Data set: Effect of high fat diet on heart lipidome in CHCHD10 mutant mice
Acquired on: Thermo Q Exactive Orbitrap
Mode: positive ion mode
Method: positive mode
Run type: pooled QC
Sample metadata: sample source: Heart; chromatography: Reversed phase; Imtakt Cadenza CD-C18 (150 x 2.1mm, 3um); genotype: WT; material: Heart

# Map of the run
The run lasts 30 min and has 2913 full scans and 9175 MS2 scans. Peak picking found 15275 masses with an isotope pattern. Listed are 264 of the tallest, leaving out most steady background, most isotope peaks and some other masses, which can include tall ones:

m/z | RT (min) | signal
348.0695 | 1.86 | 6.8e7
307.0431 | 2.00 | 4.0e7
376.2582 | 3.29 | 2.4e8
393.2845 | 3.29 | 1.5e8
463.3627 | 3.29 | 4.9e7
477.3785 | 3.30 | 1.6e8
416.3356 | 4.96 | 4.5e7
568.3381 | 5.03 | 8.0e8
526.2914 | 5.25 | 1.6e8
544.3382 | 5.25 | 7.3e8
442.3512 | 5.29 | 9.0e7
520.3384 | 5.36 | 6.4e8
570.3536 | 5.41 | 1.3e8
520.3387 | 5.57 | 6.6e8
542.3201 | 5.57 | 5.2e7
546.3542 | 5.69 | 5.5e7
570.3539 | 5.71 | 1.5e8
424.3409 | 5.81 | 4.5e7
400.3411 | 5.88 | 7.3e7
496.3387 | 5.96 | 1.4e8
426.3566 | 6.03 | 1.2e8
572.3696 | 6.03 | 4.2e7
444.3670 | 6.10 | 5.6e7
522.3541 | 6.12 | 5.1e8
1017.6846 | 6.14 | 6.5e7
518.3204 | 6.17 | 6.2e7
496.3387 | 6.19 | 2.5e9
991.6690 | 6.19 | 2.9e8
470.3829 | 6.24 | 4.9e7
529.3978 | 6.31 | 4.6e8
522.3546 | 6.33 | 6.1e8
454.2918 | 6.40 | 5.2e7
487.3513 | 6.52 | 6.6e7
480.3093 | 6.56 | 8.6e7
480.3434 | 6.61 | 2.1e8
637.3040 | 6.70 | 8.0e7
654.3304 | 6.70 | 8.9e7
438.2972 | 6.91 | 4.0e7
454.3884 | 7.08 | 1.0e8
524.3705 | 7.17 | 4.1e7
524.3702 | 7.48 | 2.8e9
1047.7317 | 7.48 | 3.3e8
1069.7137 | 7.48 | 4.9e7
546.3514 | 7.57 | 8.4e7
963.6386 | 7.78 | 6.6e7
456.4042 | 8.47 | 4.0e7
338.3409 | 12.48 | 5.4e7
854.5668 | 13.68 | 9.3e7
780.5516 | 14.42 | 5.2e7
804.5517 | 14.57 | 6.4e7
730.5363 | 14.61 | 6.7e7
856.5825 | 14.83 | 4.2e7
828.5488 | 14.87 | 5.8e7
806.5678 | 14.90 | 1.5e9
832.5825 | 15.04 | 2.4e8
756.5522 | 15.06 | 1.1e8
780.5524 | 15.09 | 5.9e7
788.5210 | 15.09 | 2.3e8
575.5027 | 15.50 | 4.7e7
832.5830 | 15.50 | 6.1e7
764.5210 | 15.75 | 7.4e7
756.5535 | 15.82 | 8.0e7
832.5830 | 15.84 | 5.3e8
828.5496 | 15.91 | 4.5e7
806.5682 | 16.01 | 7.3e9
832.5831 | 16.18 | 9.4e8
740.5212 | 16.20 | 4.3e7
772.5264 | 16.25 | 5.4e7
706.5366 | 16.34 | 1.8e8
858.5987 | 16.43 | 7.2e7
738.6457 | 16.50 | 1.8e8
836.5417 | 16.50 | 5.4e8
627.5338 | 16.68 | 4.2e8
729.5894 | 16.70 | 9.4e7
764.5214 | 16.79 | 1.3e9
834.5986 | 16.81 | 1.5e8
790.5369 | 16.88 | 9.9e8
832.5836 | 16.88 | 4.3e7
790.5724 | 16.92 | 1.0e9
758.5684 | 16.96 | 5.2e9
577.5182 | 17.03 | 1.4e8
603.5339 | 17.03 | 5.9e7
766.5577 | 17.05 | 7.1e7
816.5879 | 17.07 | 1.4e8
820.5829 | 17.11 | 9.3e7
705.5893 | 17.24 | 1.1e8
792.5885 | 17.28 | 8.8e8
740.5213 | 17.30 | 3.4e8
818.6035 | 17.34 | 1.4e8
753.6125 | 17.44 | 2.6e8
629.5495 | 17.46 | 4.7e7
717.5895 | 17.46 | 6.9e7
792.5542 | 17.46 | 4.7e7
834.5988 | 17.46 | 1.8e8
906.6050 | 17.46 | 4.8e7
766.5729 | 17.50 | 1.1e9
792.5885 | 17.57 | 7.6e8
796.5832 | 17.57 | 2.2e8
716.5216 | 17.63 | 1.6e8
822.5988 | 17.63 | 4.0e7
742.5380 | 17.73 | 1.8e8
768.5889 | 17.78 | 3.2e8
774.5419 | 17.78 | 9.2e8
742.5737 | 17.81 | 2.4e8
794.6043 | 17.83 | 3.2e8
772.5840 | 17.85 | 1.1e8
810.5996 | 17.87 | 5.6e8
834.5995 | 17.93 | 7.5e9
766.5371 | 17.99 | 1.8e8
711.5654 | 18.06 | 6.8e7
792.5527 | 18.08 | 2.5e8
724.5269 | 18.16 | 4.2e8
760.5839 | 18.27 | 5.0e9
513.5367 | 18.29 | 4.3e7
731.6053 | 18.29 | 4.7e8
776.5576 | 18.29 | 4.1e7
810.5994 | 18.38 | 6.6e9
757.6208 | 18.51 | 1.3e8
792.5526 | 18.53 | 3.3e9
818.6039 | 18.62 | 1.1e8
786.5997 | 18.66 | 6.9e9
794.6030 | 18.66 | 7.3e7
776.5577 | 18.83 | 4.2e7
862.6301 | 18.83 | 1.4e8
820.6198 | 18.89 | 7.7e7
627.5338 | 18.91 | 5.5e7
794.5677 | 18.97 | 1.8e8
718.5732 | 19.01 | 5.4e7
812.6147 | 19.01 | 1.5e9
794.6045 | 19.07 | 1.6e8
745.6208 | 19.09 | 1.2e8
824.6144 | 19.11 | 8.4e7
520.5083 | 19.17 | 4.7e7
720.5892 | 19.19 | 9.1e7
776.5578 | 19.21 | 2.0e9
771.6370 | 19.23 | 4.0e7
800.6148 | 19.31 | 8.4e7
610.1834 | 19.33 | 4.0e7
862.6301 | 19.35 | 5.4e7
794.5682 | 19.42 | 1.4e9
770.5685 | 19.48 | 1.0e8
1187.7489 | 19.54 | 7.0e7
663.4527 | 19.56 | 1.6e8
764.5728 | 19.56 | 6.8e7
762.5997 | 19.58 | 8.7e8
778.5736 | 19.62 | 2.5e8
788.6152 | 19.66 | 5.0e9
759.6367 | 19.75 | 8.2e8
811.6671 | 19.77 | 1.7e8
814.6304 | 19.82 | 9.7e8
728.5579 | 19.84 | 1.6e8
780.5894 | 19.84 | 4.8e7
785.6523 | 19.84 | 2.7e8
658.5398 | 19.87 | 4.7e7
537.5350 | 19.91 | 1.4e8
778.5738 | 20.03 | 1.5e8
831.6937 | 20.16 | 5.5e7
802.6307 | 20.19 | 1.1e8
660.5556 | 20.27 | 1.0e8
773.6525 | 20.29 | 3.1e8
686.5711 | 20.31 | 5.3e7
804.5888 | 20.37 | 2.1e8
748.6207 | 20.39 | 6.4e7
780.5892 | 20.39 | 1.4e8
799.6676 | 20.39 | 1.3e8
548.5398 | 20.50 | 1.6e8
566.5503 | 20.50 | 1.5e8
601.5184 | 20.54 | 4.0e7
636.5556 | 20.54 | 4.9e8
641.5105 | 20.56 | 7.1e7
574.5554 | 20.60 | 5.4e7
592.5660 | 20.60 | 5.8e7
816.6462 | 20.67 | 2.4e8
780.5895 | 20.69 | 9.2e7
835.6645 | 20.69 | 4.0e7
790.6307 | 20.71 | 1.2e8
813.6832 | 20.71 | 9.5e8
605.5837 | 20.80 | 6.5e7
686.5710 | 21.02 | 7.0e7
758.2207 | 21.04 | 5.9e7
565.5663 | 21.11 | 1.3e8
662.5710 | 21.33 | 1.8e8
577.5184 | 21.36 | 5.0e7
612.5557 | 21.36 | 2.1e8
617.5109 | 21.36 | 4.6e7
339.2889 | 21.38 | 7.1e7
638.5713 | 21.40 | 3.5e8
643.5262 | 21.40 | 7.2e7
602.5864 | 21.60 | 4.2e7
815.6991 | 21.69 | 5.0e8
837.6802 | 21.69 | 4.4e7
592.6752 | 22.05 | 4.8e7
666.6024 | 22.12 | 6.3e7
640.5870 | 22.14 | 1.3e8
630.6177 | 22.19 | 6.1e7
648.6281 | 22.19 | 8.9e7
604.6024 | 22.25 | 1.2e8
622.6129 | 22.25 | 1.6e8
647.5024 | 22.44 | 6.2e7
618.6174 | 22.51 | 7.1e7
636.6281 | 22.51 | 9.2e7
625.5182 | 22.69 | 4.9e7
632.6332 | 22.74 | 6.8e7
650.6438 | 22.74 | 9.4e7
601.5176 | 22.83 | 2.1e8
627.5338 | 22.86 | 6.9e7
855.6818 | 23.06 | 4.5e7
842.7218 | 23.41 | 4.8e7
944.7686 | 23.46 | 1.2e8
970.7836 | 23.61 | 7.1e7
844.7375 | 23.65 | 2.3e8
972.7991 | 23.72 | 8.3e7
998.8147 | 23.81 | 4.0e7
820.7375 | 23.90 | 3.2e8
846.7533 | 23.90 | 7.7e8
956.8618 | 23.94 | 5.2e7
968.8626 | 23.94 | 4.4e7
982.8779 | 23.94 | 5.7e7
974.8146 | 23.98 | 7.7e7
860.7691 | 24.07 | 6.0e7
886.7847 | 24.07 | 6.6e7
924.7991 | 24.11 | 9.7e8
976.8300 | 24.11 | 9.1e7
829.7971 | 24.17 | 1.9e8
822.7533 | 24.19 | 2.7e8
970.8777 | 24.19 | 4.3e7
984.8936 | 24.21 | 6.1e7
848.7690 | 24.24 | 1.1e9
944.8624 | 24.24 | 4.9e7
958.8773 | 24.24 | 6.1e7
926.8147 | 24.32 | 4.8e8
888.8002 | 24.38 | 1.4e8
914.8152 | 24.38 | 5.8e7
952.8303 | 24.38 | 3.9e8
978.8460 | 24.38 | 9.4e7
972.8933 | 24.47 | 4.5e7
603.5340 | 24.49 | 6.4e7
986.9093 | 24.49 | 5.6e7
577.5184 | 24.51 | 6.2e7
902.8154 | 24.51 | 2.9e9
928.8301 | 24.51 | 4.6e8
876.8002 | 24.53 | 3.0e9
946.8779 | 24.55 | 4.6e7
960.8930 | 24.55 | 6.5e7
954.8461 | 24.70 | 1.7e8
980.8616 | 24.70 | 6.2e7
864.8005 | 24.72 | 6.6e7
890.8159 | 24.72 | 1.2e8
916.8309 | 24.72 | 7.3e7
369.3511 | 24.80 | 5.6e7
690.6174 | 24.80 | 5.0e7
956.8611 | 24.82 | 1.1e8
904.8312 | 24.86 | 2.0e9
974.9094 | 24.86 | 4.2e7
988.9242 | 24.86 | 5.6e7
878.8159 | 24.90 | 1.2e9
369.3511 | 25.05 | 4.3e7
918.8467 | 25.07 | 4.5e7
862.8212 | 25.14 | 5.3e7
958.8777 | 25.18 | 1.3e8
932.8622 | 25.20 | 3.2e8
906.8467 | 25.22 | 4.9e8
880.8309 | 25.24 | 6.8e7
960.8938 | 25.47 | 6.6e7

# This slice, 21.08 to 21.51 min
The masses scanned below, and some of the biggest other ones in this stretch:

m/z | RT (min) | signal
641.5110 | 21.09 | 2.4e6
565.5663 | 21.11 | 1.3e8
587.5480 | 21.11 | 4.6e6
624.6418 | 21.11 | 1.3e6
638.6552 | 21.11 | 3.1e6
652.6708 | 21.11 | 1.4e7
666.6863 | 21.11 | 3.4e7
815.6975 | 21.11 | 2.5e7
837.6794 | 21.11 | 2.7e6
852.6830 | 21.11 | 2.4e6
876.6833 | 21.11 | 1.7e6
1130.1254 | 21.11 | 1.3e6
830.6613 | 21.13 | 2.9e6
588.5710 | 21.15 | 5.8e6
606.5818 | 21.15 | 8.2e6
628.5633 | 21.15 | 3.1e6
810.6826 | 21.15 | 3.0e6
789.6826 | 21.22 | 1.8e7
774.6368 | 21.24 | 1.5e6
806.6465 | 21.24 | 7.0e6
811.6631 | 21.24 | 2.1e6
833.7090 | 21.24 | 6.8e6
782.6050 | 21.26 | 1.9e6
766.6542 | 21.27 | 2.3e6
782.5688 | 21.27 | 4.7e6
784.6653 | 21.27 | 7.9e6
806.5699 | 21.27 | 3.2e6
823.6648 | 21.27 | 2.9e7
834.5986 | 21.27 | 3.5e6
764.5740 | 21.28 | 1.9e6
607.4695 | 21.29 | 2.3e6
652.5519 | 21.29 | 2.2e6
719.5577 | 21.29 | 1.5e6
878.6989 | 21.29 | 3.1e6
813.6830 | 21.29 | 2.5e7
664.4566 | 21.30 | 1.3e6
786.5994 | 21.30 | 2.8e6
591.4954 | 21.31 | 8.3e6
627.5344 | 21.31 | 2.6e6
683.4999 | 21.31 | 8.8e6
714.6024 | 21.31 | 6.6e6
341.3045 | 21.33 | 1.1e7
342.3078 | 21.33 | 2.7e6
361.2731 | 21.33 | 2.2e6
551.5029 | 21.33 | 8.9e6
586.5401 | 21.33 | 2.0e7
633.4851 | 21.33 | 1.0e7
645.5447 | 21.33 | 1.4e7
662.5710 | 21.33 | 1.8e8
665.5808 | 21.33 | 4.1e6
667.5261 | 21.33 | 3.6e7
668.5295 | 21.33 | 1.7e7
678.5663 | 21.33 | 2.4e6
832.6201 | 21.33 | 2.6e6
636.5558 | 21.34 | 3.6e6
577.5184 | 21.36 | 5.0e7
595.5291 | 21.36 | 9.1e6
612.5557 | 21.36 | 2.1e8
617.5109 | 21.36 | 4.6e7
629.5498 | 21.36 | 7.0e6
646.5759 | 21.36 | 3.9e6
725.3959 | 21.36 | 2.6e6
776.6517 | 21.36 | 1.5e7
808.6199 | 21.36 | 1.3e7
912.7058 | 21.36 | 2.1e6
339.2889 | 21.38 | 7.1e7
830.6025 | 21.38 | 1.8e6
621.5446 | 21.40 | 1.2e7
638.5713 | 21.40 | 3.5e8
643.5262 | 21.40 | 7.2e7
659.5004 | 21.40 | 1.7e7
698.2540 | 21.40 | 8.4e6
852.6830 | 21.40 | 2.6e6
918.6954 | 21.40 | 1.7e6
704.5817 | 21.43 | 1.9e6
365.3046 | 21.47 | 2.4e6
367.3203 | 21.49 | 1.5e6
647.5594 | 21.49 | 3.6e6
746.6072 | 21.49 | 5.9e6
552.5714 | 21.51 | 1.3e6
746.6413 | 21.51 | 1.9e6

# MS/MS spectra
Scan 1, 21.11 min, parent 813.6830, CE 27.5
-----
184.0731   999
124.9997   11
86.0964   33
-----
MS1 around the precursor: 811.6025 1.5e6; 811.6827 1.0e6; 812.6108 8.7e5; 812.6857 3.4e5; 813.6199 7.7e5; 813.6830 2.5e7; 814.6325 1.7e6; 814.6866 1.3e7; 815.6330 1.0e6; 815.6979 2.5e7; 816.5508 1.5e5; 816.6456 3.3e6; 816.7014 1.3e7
Ion C47H94N2O6P+, likely [M+H]+ of C47H93N2O6P; structure open. (p = 0.99) Likely class: Sphingolipids.

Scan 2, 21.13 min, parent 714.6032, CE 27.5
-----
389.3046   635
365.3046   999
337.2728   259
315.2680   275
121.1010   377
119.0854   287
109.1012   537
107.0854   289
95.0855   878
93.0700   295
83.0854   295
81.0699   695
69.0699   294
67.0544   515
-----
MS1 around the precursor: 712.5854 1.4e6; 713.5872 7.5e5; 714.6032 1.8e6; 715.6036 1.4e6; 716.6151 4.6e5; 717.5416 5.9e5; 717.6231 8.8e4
Lipid: DG 20:2_22:4 (C45H76O5, [M+NH4]+).

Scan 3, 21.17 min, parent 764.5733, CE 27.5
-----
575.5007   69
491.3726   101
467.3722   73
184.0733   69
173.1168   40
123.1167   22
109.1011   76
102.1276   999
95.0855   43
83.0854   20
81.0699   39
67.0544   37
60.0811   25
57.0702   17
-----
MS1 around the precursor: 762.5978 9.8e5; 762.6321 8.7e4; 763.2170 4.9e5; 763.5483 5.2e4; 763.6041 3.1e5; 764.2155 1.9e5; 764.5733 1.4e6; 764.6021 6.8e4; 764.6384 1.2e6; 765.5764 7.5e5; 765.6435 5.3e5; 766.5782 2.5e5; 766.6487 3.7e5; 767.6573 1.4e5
Fragments with one fitting formula: 109.1011 C8H13+, 102.1276 C6H16N+. No formula scored well. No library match. The spectrum may be mixed.

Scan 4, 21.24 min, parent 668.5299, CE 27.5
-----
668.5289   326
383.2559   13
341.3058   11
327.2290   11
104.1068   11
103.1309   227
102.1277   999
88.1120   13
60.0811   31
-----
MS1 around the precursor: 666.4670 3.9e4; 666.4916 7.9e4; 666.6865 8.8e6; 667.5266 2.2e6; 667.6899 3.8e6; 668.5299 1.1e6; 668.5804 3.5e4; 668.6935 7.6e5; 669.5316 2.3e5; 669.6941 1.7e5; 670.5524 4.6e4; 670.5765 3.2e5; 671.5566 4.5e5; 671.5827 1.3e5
Fragments with one fitting formula: 102.1277 C6H16N+. Tentative formulas, best first: C35H74NO10+ 0.40. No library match.

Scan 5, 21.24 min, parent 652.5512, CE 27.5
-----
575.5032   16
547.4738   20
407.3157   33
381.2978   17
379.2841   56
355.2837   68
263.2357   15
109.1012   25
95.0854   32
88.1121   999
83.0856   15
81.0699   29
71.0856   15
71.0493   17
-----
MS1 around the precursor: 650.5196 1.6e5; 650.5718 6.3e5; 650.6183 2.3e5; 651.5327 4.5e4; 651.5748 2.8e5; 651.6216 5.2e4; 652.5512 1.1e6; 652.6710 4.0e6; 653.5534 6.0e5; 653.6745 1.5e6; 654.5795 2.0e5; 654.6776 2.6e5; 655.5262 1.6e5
Composition C39H74NO6+; not identified further. (p = 0.96) Likely class: Glycerolipids.

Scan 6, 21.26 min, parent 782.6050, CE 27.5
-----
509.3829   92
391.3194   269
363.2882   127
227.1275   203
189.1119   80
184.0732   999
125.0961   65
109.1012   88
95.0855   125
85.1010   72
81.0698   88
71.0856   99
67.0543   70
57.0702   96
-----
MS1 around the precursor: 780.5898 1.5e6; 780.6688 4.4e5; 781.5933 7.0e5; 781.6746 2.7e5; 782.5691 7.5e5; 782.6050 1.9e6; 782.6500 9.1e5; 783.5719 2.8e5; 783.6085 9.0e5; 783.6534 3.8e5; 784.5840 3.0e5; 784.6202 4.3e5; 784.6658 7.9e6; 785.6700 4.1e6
Composition C45H85NO7P+; not identified further. (p = 0.97)

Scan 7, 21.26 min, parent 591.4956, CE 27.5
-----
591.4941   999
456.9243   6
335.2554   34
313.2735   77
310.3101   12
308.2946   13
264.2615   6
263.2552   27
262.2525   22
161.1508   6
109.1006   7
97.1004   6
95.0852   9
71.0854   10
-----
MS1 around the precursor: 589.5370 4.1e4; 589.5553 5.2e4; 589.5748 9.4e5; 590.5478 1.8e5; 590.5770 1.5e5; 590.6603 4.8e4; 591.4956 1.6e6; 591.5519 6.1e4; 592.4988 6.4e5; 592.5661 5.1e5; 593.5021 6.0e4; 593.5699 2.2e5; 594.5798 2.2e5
Ion formula probably C35H68NaO5+.

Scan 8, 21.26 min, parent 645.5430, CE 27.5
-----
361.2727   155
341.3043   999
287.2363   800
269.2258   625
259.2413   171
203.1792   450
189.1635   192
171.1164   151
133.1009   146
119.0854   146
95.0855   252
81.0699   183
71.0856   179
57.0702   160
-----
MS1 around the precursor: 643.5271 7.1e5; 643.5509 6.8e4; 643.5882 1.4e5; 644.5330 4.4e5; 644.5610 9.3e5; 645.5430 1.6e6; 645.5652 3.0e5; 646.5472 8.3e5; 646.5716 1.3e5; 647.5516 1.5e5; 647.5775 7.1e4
Fragment formulas: 341.3043 C21H41O3+, 287.2363 C20H31O+. Ion C41H73O5+, likely [M+H]+ of C41H72O5; structure open. (p = 0.97) Likely class: Glycerolipids.

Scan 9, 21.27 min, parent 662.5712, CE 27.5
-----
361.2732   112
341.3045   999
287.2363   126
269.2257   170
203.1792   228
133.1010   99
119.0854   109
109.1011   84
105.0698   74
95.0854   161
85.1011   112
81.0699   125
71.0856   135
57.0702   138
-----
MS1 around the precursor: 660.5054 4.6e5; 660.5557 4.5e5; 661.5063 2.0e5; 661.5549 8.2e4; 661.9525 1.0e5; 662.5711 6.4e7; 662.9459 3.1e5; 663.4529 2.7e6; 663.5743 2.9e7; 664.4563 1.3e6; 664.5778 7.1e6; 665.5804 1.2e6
Elutes with scan 8, and the two masses fit one molecule, C41H72O5, as [M+H]+ there and [M+NH4]+ here. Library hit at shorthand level: DG 18:0_20:4 | C41H72O5 | [M+NH4]+. Class: diacylglycerol.

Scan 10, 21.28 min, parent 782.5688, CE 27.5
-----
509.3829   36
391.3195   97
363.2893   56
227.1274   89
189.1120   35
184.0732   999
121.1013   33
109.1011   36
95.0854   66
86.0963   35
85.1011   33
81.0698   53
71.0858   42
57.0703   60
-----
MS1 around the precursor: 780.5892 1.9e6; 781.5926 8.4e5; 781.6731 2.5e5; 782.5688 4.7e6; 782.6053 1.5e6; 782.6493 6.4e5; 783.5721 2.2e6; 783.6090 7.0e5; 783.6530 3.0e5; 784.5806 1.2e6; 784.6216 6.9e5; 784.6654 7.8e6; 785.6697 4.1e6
Assigned ions: 391.3195 C25H43O3+, 227.1274 C12H19O4+, 95.0854 C7H11+, 57.0703 C4H9+. Ion C44H81NO8P+, likely [M+H]+ of C44H80NO8P; structure open. (p = 0.74) Likely class: Glycerophospholipids.

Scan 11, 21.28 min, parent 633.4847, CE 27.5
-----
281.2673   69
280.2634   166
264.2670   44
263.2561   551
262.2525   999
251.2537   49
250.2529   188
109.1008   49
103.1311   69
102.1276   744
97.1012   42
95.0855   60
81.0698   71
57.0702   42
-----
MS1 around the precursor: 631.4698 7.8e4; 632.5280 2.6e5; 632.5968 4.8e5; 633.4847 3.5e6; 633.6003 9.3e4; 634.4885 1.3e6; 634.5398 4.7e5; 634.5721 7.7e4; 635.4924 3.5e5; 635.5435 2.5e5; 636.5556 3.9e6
Composition C37H70KO5+; not identified further. This ion alone may not settle the call. Much of the strong signal is not assigned to this ion.

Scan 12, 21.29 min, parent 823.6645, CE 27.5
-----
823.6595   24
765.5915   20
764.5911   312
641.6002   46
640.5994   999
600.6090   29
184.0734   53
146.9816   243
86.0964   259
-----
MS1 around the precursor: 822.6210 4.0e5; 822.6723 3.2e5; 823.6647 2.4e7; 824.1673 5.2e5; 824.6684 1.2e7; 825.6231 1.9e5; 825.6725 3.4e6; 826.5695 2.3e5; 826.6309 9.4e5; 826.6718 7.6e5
Neutral losses: C3H9N to 764.5911. Assigned product ions: 764.5911 C43H84NNaO6P+, 86.0964 C5H12N+. Ion C46H93N2NaO6P+, likely [M+Na]+ of C46H93N2O6P; structure open. (p = 0.90) Likely class: Sphingolipids.

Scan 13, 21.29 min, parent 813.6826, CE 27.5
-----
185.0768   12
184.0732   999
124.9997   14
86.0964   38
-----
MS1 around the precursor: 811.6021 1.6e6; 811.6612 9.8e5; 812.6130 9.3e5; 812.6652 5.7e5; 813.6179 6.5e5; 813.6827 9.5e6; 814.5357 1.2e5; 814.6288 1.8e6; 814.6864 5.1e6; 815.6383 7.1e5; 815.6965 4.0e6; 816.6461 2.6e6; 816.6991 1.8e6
Lipid SM 42:2;O2 (C47H93N2O6P, [M+H]+); chains and positions are not fixed. (p = 0.98)

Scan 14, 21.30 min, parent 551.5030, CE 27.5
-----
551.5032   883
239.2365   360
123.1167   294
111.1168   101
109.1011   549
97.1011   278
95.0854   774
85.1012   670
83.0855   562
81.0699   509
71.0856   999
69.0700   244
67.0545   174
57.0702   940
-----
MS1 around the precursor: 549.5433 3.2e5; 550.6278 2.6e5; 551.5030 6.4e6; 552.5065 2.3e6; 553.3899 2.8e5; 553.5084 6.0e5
Assigned product ions: 71.0856 C5H11+, 57.0702 C4H9+. Composition C35H67O4+; not identified further. (p = 1.00) Likely class: Glycerolipids.

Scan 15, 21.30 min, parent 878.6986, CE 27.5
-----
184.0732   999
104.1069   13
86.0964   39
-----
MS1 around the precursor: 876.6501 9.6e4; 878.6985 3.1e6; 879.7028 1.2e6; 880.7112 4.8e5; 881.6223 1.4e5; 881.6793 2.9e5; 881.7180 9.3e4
Likely the lipid PC O-44:5 (C52H96NO7P, [M+H]+). (p = 0.84)

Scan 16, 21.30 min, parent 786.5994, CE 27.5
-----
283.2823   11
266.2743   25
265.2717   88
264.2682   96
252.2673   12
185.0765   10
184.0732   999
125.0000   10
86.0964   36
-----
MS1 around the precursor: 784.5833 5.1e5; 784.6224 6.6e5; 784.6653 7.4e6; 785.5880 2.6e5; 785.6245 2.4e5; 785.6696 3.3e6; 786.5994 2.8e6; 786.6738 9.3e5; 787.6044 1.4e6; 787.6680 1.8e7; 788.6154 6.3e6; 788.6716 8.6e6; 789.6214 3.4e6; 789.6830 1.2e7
Fragments are those of a phosphatidylcholine. Mass fits PC 36:2, C44H84NO8P, as [M+H]+. Only the total of carbons and double bonds is known.

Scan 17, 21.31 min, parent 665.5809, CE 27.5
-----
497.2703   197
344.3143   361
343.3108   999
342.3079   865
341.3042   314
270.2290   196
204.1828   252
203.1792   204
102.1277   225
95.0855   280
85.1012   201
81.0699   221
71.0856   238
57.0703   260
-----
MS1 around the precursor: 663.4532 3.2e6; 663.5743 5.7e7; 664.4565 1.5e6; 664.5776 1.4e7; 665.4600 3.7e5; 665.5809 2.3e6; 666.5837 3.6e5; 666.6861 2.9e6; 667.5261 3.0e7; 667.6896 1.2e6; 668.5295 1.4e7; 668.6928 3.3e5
Composition C40H77N2O5+; not identified further. This ion alone may not settle the call. (p = 0.95)

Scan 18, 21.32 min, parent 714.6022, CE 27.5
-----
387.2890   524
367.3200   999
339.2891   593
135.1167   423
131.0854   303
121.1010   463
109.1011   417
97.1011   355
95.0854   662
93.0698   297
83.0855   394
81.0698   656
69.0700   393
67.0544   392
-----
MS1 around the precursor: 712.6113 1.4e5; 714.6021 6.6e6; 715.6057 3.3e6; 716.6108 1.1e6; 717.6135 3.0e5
diacylglycerol; DG 42:6; C45H76O5; [M+NH4]+.

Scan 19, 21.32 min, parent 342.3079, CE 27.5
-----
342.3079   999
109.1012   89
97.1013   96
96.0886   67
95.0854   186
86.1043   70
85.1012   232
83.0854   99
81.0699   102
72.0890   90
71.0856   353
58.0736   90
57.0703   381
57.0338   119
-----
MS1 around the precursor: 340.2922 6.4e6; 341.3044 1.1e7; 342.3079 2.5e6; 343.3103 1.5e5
Likely the lipid MG 18:0 (C21H42O4, [M+H-H2O]+). The selected precursor is its M+1 isotope peak. (p = 0.72)

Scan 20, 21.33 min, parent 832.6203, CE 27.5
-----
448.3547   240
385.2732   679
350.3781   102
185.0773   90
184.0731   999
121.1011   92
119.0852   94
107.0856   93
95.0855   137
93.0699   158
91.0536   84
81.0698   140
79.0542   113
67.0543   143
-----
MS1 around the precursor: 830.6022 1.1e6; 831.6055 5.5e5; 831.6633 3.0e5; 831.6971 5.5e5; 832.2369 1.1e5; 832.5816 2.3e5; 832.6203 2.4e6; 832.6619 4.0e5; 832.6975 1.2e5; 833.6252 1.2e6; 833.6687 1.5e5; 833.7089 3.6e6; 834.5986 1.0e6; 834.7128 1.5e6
Peaks explained: 448.3547 C24H51NO4P+, 385.2732 C25H37O3+, 93.0699 C7H9+. Composition C49H87NO7P+; not identified further. (p = 0.97)

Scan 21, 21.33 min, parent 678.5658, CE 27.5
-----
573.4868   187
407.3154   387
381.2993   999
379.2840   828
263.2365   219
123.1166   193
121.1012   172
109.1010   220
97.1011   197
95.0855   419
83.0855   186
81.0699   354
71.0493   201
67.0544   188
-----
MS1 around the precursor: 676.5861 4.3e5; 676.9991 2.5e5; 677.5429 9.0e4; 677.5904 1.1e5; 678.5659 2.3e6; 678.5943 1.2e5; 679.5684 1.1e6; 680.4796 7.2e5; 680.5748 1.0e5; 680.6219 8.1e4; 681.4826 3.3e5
Peaks explained: 407.3154 C25H43O4+, 381.2993 C23H41O4+, 379.2840 C23H39O4+, 95.0855 C7H11+. Ion C41H76NO6+, likely [M+NH4]+ of C41H72O6; structure open. (p = 0.95) Likely class: Glycerolipids.

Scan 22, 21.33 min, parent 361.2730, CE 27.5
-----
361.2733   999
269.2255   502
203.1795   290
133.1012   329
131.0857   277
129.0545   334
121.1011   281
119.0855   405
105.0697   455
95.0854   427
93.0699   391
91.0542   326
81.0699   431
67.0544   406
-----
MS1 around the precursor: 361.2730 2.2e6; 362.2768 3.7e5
Composition C23H37O3+; not identified further. (p = 1.00)

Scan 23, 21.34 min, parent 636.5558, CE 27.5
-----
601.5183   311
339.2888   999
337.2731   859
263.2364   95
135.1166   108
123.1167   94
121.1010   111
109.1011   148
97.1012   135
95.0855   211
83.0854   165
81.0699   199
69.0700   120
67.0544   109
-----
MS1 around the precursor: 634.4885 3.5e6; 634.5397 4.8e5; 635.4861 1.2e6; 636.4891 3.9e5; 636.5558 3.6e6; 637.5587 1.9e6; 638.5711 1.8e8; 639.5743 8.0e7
Lipid: DG 18:1_18:2 (C39H70O5, [M+NH4]+).

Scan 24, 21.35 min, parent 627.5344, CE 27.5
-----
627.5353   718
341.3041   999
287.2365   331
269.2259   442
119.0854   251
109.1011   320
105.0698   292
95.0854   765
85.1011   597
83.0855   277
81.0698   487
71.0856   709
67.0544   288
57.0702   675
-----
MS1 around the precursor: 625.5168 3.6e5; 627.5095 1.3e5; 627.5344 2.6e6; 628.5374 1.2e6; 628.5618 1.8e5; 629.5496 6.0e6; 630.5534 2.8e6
Fragment formulas: 341.3041 C21H41O3+, 95.0854 C7H11+, 71.0856 C5H11+, 57.0702 C4H9+. Ion formula probably C41H71O4+. (p = 0.51)

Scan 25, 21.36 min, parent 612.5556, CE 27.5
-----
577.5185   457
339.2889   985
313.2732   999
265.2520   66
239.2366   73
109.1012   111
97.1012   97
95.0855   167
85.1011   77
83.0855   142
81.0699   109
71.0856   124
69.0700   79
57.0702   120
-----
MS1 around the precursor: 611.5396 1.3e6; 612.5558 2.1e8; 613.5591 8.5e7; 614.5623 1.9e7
Elutes with scan 11, and together they fit one molecule, C37H70O5, as [M+K]+ there and [M+NH4]+ here. Peaks explained: 339.2889 C21H39O3+, 313.2732 C19H37O3+. [M+NH4]+ of DG 16:0_18:1, C37H70O5 (rule-based lipid annotation).

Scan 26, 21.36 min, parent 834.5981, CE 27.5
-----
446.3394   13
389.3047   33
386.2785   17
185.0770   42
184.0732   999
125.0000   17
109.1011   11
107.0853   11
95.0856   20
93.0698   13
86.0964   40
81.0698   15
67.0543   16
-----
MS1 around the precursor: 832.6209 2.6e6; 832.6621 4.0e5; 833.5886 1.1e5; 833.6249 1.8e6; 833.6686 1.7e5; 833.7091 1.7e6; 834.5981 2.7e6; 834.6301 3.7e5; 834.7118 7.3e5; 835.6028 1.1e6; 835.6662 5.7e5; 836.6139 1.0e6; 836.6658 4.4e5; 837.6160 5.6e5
phosphatidylcholine; PC 40:6; C48H84NO8P; [M+H]+.

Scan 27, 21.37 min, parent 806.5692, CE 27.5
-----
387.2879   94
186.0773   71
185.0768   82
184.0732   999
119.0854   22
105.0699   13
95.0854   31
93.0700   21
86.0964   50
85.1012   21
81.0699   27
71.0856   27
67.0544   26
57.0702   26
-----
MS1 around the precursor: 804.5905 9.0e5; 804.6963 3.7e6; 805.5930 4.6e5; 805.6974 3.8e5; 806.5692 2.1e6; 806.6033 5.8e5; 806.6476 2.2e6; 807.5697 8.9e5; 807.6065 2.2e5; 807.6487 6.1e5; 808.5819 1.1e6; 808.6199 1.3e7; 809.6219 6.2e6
Ion C46H81NO8P+, likely [M+H]+ of C46H80NO8P; structure open. (p = 0.98) Likely class: Glycerophospholipids.

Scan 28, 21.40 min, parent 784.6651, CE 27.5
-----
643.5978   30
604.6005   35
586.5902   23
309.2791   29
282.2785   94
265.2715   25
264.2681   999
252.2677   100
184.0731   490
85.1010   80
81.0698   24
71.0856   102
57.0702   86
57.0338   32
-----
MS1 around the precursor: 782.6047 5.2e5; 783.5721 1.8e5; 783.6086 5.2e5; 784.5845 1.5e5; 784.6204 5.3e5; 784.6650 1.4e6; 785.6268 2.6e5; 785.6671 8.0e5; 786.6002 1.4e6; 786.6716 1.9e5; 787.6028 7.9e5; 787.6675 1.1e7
Fragment formulas: 282.2785 C18H36NO+, 264.2681 C18H34N+, 252.2677 C17H34N+, 85.1010 C6H13+, 71.0856 C5H11+, 57.0702 C4H9+. Lipid: HexCer 18:1;O2/22:0 (C46H89NO8, [M+H]+).

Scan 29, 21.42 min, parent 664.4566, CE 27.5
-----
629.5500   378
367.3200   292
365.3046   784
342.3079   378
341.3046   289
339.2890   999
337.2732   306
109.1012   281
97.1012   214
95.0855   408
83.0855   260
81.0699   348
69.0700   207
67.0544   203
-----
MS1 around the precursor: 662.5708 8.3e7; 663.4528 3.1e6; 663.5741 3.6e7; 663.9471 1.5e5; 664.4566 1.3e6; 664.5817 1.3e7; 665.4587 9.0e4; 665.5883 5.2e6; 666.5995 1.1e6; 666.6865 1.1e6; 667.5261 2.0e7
Ion formula probably C42H64O4P+. The selected precursor is its M+1 isotope peak. The spectrum may be mixed.

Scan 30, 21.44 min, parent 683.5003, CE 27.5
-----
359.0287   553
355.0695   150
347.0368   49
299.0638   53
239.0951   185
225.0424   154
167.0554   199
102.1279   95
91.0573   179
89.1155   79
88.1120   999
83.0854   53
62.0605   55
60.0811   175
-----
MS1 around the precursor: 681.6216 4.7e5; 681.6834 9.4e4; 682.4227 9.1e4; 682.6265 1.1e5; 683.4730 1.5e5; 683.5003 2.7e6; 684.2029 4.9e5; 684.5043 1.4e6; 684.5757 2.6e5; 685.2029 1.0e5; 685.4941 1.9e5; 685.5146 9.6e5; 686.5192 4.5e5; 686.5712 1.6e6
Elutes with scan 9, and the two masses fit one molecule, C41H72O5, as [M+NH4]+ there and [M+K]+ here. So this ion is probably C41H72KO5+.

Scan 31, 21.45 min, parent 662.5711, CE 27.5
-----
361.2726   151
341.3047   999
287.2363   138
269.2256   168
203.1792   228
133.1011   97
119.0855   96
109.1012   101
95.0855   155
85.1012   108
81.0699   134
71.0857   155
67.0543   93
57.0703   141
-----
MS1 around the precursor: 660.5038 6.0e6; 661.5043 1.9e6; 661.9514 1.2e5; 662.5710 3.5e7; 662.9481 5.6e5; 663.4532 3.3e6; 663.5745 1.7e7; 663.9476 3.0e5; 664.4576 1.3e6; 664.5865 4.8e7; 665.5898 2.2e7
Comes out with scan 8, and the two masses fit one molecule, C41H72O5, as [M+H]+ there and [M+NH4]+ here. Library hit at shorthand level: DG 18:0_20:4 | C41H72O5 | [M+NH4]+.

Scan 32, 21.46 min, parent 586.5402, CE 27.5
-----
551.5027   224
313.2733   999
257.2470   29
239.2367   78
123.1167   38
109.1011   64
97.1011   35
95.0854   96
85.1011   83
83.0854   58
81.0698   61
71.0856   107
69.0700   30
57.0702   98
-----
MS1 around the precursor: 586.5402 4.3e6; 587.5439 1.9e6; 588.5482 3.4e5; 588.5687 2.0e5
Appears at about the same time as scan 7, and the two masses fit one molecule, C35H68O5, as [M+Na]+ there and [M+NH4]+ here. Peaks explained: 551.5027 C35H67O4+, 313.2733 C19H37O3+. DG 16:0_16:0, C35H68O5, [M+NH4]+; diacylglycerol by its class-specific fragments.

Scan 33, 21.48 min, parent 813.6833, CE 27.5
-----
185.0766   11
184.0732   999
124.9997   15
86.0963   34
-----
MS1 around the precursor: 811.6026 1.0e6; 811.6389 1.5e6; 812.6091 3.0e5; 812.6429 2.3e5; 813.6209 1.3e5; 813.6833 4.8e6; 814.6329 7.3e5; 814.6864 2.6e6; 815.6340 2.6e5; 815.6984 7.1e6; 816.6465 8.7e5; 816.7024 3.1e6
Lipid SM 42:2;O2 (C47H93N2O6P, [M+H]+); chains and positions are not fixed. (p = 0.97)

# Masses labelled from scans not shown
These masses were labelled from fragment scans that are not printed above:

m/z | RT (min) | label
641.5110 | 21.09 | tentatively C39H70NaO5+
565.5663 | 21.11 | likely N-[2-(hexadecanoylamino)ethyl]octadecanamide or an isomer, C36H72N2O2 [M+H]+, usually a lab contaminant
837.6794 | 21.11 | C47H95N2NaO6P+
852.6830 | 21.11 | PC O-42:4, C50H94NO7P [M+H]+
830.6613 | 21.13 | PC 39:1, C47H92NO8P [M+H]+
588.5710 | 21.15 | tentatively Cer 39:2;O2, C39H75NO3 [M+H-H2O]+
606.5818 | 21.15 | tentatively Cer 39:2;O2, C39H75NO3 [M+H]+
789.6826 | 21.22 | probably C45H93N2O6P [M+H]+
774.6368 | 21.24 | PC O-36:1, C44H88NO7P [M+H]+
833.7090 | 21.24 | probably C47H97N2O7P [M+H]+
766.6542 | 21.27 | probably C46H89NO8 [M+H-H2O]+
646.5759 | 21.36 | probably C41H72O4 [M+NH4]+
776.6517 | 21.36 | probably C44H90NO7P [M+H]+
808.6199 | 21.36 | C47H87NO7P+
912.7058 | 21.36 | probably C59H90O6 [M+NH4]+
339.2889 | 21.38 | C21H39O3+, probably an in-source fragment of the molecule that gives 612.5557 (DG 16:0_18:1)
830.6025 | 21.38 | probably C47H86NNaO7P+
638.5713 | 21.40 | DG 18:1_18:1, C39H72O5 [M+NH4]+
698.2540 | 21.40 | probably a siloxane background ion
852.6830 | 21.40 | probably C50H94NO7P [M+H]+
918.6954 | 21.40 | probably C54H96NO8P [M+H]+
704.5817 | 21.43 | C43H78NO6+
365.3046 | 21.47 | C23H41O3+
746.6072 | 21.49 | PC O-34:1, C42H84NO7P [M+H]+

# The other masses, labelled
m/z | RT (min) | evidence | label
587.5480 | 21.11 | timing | probably [M+Na]+ of the molecule that gives 565.5663 (likely N-[2-(hexadecanoylamino)ethyl]octadecanamide or an isomer), usually a lab contaminant
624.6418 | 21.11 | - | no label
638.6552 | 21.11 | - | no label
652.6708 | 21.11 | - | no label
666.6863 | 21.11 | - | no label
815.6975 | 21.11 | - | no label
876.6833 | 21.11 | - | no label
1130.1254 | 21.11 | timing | probably [2M+H]+ of the molecule that gives 565.5663 (likely N-[2-(hexadecanoylamino)ethyl]octadecanamide or an isomer), usually a lab contaminant
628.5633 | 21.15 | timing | probably [M+Na]+ of the molecule that gives 606.5818 (tentatively Cer 39:2;O2)
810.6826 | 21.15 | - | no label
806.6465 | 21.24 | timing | probably [M+Na]+ of the molecule that gives 784.6653 (HexCer 18:1;O2/22:0)
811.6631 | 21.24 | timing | probably [M+Na]+ of the molecule that gives 789.6826 (C45H93N2O6P)
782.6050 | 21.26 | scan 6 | C45H85NO7P+
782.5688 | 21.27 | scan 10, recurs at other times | probably C44H80NO8P [M+H]+ (perhaps background, or a peak's tail)
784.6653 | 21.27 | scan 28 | HexCer 18:1;O2/22:0, C46H89NO8 [M+H]+
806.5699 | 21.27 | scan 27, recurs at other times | probably C46H80NO8P [M+H]+ (perhaps background, or a peak's tail)
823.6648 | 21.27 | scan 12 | probably C46H93N2O6P [M+Na]+
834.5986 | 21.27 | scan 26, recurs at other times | PC 40:6, C48H84NO8P [M+H]+ (perhaps background, or a peak's tail)
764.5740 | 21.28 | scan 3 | no label
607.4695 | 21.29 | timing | probably [M+K]+ of the molecule that gives 586.5401 (DG 16:0_16:0)
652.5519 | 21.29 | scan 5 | C39H74NO6+
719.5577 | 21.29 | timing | probably [M+Na]+ of the molecule that gives 714.6024 (DG 20:2_22:4)
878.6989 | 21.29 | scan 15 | likely PC O-44:5, C52H96NO7P [M+H]+
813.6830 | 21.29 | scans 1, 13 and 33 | SM 42:2;O2, C47H93N2O6P [M+H]+
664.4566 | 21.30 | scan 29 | perhaps an isotope peak of C42H64O4P+
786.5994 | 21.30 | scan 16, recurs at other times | PC 36:2, C44H84NO8P [M+H]+ (perhaps background, or a peak's tail)
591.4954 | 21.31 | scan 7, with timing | probably [M+Na]+ of the molecule that gives 586.5401 (DG 16:0_16:0)
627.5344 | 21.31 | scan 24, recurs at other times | tentatively C41H71O4+ (perhaps background, or a peak's tail)
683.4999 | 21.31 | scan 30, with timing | probably [M+K]+ of the molecule that gives 662.5710 (putatively DG 18:0_20:4)
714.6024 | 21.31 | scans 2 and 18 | DG 20:2_22:4, C45H76O5 [M+NH4]+
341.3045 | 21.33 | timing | probably an in-source fragment of the molecule that gives 662.5710 (putatively DG 18:0_20:4)
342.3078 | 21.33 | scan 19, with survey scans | probably an isotope peak of 341.3045
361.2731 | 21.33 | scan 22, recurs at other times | C23H37O3+ (perhaps background, or a peak's tail)
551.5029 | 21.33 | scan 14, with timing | probably [M+H-H2O]+ of the molecule that gives 586.5401 (DG 16:0_16:0)
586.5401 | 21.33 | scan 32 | DG 16:0_16:0, C35H68O5 [M+NH4]+
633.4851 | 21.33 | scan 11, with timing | probably [M+K]+ of the molecule that gives 612.5557 (DG 16:0_18:1)
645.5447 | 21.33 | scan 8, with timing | probably [M+H]+ of the molecule that gives 662.5710 (putatively DG 18:0_20:4)
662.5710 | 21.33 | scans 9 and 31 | putatively DG 18:0_20:4, C41H72O5 [M+NH4]+
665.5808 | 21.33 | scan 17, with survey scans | probably an isotope peak of 662.5710, and not the ion that its scan alone suggests
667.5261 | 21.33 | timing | probably [M+Na]+ of the molecule that gives 662.5710 (putatively DG 18:0_20:4)
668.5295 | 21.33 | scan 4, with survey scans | probably an isotope peak of 667.5261
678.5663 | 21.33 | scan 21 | probably C41H72O6 [M+NH4]+
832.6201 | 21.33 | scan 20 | C49H87NO7P+
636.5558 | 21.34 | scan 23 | DG 18:1_18:2, C39H70O5 [M+NH4]+
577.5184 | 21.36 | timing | probably [M+H-H2O]+ of the molecule that gives 612.5557 (DG 16:0_18:1)
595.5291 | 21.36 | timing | probably [M+H]+ of the molecule that gives 612.5557 (DG 16:0_18:1)
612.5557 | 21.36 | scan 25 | DG 16:0_18:1, C37H70O5 [M+NH4]+
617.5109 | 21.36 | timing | probably [M+Na]+ of the molecule that gives 612.5557 (DG 16:0_18:1)
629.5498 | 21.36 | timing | probably [M+H]+ of the molecule that gives 646.5759 (C41H72O4)
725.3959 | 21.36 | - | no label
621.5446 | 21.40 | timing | probably [M+H]+ of the molecule that gives 638.5713 (DG 18:1_18:1)
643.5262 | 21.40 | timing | probably [M+Na]+ of the molecule that gives 638.5713 (DG 18:1_18:1)
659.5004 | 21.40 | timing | probably [M+K]+ of the molecule that gives 638.5713 (DG 18:1_18:1)
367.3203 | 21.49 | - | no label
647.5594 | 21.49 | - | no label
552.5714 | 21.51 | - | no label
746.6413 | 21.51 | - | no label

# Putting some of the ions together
- At 21.11 min, 3 masses probably come from one molecule, likely N-[2-(hexadecanoylamino)ethyl]octadecanamide or an isomer (C36H72N2O2), usually a lab contaminant: 565.5663 [M+H]+, 587.5480 [M+Na]+ and 1130.1254 [2M+H]+.
- At 21.15 min, 2 masses probably come from one molecule, tentatively Cer 39:2;O2 (C39H75NO3): 606.5818 [M+H]+ and 628.5633 [M+Na]+.
- At 21.22 min, 2 masses probably come from one molecule, C45H93N2O6P: 789.6826 [M+H]+ and 811.6631 [M+Na]+.
- At 21.27 min, 2 masses probably come from one molecule, HexCer 18:1;O2/22:0 (C46H89NO8): 784.6653 [M+H]+ and 806.6465 [M+Na]+.
- At 21.31 min, 2 masses probably come from one molecule, DG 20:2_22:4 (C45H76O5): 714.6024 [M+NH4]+ and 719.5577 [M+Na]+.
- At 21.33 min, 5 masses probably come from one molecule, putatively DG 18:0_20:4 (C41H72O5): 662.5710 [M+NH4]+, 645.5447 [M+H]+, 667.5261 [M+Na]+, 683.4999 [M+K]+ and 341.3045 fragment.
- At 21.33 min, 4 masses probably come from one molecule, DG 16:0_16:0 (C35H68O5): 586.5401 [M+NH4]+, 591.4954 [M+Na]+, 607.4695 [M+K]+ and 551.5029 [M+H-H2O]+.
- At 21.36 min, 6 masses probably come from one molecule, DG 16:0_18:1 (C37H70O5): 612.5557 [M+NH4]+, 595.5291 [M+H]+, 617.5109 [M+Na]+, 633.4851 [M+K]+, 577.5184 [M+H-H2O]+ and 339.2889 fragment.
- At 21.36 min, 2 masses probably come from one molecule, C41H72O4: 646.5759 [M+NH4]+ and 629.5498 [M+H]+.
- At 21.40 min, 4 masses probably come from one molecule, DG 18:1_18:1 (C39H72O5): 638.5713 [M+NH4]+, 621.5446 [M+H]+, 643.5262 [M+Na]+ and 659.5004 [M+K]+.